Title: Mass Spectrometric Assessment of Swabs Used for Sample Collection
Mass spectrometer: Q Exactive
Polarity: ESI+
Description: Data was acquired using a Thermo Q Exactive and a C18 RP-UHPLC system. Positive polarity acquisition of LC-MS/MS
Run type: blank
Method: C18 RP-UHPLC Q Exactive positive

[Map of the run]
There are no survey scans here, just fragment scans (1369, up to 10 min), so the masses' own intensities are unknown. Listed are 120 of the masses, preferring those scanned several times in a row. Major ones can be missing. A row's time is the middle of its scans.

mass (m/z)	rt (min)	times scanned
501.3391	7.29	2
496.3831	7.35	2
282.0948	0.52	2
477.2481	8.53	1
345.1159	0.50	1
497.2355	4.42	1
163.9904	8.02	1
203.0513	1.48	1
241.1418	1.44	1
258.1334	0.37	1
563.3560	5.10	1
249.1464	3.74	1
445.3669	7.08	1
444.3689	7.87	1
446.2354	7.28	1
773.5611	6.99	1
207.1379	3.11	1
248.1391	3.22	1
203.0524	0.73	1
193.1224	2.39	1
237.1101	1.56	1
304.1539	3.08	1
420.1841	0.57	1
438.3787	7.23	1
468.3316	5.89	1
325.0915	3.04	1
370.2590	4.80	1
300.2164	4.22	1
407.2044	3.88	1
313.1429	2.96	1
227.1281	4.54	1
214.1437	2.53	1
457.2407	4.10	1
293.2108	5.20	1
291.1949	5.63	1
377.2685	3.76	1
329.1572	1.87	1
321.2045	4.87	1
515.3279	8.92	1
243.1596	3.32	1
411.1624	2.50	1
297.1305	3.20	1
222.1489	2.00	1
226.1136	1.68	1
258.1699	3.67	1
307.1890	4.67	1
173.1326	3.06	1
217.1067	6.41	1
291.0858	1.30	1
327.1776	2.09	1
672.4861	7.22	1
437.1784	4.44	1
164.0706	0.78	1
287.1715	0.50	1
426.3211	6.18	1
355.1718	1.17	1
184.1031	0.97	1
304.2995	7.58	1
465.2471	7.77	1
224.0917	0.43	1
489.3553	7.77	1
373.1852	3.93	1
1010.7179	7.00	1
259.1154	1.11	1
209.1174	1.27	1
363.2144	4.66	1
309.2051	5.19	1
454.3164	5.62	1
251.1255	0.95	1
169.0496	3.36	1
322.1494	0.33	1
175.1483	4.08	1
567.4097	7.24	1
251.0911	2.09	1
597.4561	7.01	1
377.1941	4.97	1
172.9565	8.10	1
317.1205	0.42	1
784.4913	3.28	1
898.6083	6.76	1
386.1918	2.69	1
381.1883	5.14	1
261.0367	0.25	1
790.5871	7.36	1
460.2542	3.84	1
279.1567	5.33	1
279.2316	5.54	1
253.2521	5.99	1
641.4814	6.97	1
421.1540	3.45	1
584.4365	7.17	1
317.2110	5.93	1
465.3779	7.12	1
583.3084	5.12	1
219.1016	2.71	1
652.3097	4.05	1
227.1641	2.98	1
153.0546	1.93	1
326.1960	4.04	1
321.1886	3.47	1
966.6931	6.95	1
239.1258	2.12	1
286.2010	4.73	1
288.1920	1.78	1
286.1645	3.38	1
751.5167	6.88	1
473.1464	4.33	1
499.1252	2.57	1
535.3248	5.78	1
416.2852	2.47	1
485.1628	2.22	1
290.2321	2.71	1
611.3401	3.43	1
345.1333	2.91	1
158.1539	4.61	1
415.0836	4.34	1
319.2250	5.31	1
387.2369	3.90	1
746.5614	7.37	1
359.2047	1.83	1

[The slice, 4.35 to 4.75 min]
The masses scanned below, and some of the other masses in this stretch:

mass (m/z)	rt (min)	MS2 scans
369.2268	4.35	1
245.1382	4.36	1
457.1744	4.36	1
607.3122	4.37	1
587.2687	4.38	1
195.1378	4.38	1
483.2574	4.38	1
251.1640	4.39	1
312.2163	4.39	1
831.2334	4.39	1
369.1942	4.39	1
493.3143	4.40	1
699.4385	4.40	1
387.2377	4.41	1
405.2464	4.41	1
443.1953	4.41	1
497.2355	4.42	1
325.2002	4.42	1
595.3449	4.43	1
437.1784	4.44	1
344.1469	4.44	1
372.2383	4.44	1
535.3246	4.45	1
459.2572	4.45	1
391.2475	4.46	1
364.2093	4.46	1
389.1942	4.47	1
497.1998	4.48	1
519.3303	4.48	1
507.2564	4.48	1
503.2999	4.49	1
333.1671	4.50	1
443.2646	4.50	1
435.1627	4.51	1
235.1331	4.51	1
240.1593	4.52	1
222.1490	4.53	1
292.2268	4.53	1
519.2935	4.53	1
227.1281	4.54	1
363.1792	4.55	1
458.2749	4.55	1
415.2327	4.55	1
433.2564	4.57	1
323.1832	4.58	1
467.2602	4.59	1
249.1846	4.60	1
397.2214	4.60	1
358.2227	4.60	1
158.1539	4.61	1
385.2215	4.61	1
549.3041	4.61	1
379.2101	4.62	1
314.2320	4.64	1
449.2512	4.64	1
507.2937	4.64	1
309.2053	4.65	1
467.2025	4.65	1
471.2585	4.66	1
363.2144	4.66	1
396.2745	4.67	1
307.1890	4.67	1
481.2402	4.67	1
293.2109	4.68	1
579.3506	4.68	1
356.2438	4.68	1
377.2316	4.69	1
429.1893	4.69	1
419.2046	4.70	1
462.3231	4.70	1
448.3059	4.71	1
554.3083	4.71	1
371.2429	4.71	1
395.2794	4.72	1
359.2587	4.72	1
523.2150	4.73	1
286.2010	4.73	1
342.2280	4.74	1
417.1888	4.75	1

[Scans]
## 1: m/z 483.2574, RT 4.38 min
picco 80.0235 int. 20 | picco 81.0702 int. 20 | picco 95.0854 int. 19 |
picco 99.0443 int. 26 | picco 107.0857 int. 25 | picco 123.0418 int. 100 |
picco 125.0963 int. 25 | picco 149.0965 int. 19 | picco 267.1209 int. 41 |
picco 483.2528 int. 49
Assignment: Best ion formula, uncertain: C23H40NaO9+.

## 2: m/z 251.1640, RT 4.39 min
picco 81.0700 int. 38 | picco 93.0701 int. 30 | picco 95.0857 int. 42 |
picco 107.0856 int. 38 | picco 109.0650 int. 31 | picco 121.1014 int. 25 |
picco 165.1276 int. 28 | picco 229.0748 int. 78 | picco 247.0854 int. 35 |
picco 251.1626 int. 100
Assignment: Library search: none. Formula: undetermined. Small ions: 109.0650 C7H9O+, 107.0856 C8H11+, 95.0857 C7H11+, 93.0701 C7H9+, 81.0700 C6H9+.

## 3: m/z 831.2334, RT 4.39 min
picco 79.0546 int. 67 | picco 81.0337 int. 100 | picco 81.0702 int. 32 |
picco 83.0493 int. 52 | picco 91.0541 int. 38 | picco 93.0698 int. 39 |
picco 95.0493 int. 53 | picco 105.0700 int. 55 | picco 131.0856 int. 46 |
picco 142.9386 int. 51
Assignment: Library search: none. Formula: undetermined. Small ions: 105.0700 C8H9+, 95.0493 C6H7O+, 83.0493 C5H7O+, 81.0337 C5H5O+, 79.0546 C6H7+.

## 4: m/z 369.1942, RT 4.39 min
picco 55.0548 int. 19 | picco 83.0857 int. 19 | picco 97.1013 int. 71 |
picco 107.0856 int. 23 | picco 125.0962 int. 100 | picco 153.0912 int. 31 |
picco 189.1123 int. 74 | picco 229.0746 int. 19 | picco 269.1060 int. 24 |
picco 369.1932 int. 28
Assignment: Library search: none. Tentative formulas, best first: C16H33O7S+ 0.88. Top candidate: [M+H]+ of C16H32O7S. Small ions: 153.0912 C9H13O2+, 125.0962 C8H13O+, 107.0856 C8H11+, 97.1013 C7H13+, 55.0548 C4H7+.

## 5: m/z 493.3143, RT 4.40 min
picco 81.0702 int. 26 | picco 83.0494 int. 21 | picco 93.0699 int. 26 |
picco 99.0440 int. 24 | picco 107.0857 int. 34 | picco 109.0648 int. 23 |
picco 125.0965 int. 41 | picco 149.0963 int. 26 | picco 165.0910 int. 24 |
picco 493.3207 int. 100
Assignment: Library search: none. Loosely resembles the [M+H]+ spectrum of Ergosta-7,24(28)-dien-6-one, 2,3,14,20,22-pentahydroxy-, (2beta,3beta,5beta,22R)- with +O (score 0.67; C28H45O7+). Tentative formulas, best first: C28H45O7+ 0.28. Small ions: 149.0963 C10H13O+, 125.0965 C8H13O+, 107.0857 C8H11+, 93.0699 C7H9+, 81.0702 C6H9+.

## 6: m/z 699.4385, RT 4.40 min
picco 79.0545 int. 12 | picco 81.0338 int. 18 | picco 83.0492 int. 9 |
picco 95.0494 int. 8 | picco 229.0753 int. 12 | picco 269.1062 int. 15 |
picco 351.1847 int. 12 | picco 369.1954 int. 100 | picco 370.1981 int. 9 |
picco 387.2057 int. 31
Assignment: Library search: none. Formula: undetermined. Small ions: 95.0494 C6H7O+, 83.0492 C5H7O+, 81.0338 C5H5O+, 79.0545 C6H7+.

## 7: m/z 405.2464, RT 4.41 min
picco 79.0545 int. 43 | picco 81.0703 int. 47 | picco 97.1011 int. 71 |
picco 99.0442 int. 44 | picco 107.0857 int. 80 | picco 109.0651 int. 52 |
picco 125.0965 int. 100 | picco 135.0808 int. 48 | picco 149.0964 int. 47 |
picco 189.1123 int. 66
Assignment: Ion C20H37O8+, likely [M+H]+ of C20H36O8; structure open.

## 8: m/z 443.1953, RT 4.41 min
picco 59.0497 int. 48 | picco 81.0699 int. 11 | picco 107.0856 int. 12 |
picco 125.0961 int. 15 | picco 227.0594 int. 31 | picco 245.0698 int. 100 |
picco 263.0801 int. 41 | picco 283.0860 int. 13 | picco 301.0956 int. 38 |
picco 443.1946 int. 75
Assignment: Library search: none. Tentative formulas, best first: C19H31N4O6S+ 0.25. Small ions: 125.0961 C8H13O+, 107.0856 C8H11+, 81.0699 C6H9+, 59.0497 C3H7O+.

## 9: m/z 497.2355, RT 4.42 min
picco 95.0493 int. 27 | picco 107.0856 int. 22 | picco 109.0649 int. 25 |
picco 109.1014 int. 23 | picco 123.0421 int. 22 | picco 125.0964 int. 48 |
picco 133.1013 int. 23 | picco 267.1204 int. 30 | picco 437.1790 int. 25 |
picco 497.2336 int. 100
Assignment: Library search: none. Tentative formulas, best first: C29H37O5S+ 0.25; C23H38NaO10+ 0.15. Small ions: 133.1013 C10H13+, 125.0964 C8H13O+, 109.1014 C8H13+, 109.0649 C7H9O+, 95.0493 C6H7O+.

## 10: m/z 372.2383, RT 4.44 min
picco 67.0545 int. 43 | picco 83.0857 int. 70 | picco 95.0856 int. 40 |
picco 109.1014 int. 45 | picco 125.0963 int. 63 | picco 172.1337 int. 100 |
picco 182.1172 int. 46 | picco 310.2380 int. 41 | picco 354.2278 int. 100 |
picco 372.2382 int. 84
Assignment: Best ion formula, uncertain: C19H34NO6+. This ion alone may not settle the call.

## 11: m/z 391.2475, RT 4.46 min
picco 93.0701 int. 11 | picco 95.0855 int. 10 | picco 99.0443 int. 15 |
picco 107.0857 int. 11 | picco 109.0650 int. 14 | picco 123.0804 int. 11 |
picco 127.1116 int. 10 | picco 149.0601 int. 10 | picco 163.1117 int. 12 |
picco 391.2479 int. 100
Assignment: Composition C23H35O5+; not identified further.

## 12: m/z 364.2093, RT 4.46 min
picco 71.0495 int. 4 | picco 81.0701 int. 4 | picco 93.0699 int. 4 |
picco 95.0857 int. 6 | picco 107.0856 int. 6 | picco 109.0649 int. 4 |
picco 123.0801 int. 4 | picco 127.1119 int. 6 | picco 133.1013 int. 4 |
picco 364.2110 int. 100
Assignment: Composition C18H31NNaO5+; not identified further. This ion alone may not settle the call.

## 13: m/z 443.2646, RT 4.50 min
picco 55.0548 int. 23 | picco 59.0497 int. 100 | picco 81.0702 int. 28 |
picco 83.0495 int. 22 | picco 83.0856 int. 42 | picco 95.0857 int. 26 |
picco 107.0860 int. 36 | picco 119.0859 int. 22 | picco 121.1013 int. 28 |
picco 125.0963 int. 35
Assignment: Composition C23H39O8+; not identified further.

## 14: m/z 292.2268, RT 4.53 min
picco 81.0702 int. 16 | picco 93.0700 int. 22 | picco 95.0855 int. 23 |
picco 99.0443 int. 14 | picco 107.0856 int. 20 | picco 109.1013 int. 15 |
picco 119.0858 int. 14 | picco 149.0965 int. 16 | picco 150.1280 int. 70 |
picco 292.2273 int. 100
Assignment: Composition C18H30NO2+; not identified further.

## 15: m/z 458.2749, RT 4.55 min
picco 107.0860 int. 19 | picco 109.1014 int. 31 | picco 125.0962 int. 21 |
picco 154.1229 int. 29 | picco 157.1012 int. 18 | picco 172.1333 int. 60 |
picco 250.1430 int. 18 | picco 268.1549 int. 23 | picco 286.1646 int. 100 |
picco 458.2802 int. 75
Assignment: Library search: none. Tentative formulas, best first: C23H40NO8+ 0.81. Small ions: 172.1333 C9H18NO2+, 154.1229 C9H16NO+, 125.0962 C8H13O+, 109.1014 C8H13+, 107.0860 C8H11+.

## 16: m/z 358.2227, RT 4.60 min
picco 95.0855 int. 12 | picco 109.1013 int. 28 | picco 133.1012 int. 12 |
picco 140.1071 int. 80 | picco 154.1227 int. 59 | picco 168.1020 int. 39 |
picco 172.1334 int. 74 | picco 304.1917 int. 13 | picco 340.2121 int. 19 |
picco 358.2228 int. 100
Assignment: Formula C18H31NO6 ([M+H]+), rings plus double bonds: 4. No structure assigned.

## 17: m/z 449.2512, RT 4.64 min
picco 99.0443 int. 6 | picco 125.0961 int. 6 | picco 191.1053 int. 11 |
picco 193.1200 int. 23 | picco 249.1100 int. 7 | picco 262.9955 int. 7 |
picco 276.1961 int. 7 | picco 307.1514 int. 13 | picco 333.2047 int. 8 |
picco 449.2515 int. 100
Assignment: Best ion formula, uncertain: C23H38NaO7+.

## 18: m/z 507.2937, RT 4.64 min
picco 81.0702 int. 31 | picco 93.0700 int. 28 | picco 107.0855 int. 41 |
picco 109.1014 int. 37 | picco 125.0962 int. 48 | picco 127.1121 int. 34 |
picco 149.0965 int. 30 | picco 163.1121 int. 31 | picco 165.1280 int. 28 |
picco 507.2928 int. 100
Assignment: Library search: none. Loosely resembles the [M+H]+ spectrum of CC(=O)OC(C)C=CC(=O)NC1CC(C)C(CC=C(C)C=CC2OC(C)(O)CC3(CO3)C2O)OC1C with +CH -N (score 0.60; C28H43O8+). Tentative formulas, best first: C28H43O8+ 0.38. Small ions: 163.1121 C11H15O+, 127.1121 C8H15O+, 125.0962 C8H13O+, 109.1014 C8H13+, 107.0855 C8H11+.

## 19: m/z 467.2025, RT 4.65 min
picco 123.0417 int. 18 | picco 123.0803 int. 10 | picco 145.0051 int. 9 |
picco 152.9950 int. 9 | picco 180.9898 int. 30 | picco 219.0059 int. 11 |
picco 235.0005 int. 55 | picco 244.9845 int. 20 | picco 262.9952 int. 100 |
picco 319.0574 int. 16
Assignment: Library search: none. Formula: undetermined. Small ions: 123.0803 C8H11O+.

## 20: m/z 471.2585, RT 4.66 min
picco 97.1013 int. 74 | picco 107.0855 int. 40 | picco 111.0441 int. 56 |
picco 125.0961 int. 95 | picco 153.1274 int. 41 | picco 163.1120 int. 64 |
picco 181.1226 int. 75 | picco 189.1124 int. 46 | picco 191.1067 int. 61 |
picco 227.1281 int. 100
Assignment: Best ion formula, uncertain: C24H39O9+.

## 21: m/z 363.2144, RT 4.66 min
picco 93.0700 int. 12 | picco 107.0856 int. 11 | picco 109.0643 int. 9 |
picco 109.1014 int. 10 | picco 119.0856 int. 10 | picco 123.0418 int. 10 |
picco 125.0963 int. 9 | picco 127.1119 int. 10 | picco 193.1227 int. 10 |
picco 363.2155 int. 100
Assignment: Best ion formula, uncertain: C21H31O5+.

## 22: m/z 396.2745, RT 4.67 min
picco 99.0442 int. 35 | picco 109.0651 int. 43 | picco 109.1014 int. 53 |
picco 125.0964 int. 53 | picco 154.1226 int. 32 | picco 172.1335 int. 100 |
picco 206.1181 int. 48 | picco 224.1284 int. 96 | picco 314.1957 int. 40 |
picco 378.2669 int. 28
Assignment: Ion C22H38NO5+, likely [M+H]+ of C22H37NO5; structure open.

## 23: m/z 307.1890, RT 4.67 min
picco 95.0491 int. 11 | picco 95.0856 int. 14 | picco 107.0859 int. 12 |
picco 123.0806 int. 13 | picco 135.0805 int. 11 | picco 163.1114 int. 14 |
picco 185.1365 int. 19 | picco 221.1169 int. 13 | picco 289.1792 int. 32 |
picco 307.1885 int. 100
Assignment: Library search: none. Formula: undetermined. Mass differences fit H2O to 289.1792. Small ions: 135.0805 C9H11O+, 123.0806 C8H11O+, 107.0859 C8H11+, 95.0856 C7H11+, 95.0491 C6H7O+.

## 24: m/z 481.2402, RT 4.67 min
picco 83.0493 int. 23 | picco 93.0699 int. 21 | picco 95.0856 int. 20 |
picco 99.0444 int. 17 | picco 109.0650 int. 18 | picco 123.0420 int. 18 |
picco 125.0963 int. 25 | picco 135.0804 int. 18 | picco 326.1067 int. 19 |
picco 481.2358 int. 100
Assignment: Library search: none. Tentative formulas, best first: C23H38NaO9+ 0.10. Small ions: 125.0963 C8H13O+, 109.0650 C7H9O+, 95.0856 C7H11+, 93.0699 C7H9+, 83.0493 C5H7O+.

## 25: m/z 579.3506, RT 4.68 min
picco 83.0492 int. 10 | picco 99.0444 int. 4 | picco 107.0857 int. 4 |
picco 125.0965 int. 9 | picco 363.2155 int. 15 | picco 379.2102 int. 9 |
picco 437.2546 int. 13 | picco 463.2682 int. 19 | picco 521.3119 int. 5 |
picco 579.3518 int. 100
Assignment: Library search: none. Tentative formulas, best first: C30H52NaO9+ 0.23. Small ions: 125.0965 C8H13O+, 107.0857 C8H11+, 99.0444 C5H7O2+, 83.0492 C5H7O+.

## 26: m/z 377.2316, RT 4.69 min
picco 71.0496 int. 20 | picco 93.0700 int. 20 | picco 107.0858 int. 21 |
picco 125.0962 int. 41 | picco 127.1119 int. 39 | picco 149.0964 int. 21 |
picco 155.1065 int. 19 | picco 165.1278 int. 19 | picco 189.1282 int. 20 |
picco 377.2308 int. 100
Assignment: Best ion formula, uncertain: C22H33O5+.

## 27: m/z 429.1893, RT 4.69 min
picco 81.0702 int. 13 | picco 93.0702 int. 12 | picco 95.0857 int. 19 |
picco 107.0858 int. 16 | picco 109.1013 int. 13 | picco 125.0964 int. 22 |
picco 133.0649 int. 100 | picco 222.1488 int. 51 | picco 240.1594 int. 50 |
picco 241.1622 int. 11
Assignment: Best ion formula, uncertain: C24H29O7+. This scan alone may not settle the call.

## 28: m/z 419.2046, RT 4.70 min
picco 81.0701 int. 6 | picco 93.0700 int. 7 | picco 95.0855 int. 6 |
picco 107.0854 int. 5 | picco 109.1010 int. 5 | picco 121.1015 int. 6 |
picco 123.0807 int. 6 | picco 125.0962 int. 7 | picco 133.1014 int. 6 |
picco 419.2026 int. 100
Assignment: Best ion formula, uncertain: C21H32NaO7+.

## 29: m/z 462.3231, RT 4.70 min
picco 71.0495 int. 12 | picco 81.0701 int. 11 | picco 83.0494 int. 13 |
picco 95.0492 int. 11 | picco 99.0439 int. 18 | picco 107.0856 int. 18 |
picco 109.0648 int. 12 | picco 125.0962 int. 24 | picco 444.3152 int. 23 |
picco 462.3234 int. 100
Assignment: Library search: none. Tentative formulas, best first: C24H48NO5S+ 0.86. Top candidate: [M+H]+ of C24H47NO5S. Small ions: 125.0962 C8H13O+, 109.0648 C7H9O+, 107.0856 C8H11+, 99.0439 C5H7O2+, 83.0494 C5H7O+.

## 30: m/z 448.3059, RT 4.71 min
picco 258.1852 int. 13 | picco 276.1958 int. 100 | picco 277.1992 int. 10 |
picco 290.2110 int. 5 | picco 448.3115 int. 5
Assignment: Composition C26H42NO5+; not identified further.

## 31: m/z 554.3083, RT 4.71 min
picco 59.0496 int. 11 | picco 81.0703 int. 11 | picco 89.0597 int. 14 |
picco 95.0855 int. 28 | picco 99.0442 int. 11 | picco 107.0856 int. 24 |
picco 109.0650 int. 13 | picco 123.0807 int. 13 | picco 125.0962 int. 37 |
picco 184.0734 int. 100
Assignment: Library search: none. Tentative formulas, best first: C25H49NO10P+ 0.45; C30H45NNaO7+ 0.12. Small ions: 125.0962 C8H13O+, 123.0807 C8H11O+, 107.0856 C8H11+, 95.0855 C7H11+, 89.0597 C4H9O2+.

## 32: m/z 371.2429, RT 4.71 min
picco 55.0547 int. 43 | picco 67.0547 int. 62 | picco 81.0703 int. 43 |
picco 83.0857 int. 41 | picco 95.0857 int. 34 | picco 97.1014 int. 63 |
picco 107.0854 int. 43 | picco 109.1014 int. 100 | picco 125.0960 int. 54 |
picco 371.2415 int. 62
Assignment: Ion C20H35O6+, likely [M+H]+ of C20H34O6; structure open.

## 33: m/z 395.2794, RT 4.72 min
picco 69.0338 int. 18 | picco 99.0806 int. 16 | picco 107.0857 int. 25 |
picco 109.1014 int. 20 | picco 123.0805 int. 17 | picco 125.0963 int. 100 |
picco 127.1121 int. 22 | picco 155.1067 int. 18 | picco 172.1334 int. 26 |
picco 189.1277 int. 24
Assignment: Best ion formula, uncertain: C23H39O5+. This scan alone may not settle the call.

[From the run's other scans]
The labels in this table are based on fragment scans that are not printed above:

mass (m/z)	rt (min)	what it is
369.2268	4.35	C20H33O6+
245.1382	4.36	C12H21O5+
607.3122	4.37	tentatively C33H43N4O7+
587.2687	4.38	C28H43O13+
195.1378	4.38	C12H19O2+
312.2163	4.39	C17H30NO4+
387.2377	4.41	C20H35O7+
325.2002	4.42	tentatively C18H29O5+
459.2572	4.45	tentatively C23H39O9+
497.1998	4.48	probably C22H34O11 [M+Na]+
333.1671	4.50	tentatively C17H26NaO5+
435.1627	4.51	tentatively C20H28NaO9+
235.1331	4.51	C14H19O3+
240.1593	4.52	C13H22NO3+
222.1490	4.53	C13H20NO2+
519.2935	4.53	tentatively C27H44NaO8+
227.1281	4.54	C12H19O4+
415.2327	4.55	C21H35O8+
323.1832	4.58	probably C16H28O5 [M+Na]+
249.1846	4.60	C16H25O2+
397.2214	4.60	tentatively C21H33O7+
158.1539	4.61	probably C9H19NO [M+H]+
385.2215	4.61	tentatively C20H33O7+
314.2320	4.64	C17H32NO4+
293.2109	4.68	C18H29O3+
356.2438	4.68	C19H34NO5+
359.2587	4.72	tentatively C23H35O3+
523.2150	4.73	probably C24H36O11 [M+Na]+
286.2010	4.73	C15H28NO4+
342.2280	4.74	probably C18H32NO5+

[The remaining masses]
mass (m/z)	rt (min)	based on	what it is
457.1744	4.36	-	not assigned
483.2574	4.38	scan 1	tentatively C23H40NaO9+
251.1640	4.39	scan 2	not assigned
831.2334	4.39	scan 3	not assigned
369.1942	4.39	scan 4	not assigned
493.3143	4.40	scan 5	not assigned
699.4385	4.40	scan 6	not assigned
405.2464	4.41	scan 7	probably C20H36O8 [M+H]+
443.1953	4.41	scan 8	not assigned
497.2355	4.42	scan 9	not assigned
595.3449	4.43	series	probably an ethoxylated polymer, in a series 44.026 Da apart in neutral mass
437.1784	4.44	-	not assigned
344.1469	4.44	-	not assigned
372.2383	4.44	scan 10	tentatively C19H34NO6+
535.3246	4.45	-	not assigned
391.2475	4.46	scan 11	C23H35O5+
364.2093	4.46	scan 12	probably C18H31NNaO5+
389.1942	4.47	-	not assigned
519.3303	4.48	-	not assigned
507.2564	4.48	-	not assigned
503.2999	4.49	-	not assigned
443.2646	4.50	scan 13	C23H39O8+
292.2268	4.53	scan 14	C18H30NO2+
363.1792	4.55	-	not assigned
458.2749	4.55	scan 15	not assigned
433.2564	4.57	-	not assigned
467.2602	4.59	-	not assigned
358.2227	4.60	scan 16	probably C18H31NO6 [M+H]+
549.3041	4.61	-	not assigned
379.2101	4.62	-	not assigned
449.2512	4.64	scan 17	tentatively C23H38NaO7+
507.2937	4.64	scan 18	not assigned
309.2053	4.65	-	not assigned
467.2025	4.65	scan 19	not assigned
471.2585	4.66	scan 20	tentatively C24H39O9+
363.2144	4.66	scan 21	tentatively C21H31O5+
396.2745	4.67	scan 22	probably C22H37NO5 [M+H]+
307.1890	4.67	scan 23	not assigned
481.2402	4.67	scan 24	not assigned
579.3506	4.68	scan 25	not assigned
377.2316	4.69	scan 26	tentatively C22H33O5+
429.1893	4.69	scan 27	tentatively C24H29O7+
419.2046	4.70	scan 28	tentatively C21H32NaO7+
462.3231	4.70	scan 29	not assigned
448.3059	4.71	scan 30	C26H42NO5+
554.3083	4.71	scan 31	not assigned
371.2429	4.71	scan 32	probably C20H34O6 [M+H]+
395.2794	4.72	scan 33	tentatively C23H39O5+
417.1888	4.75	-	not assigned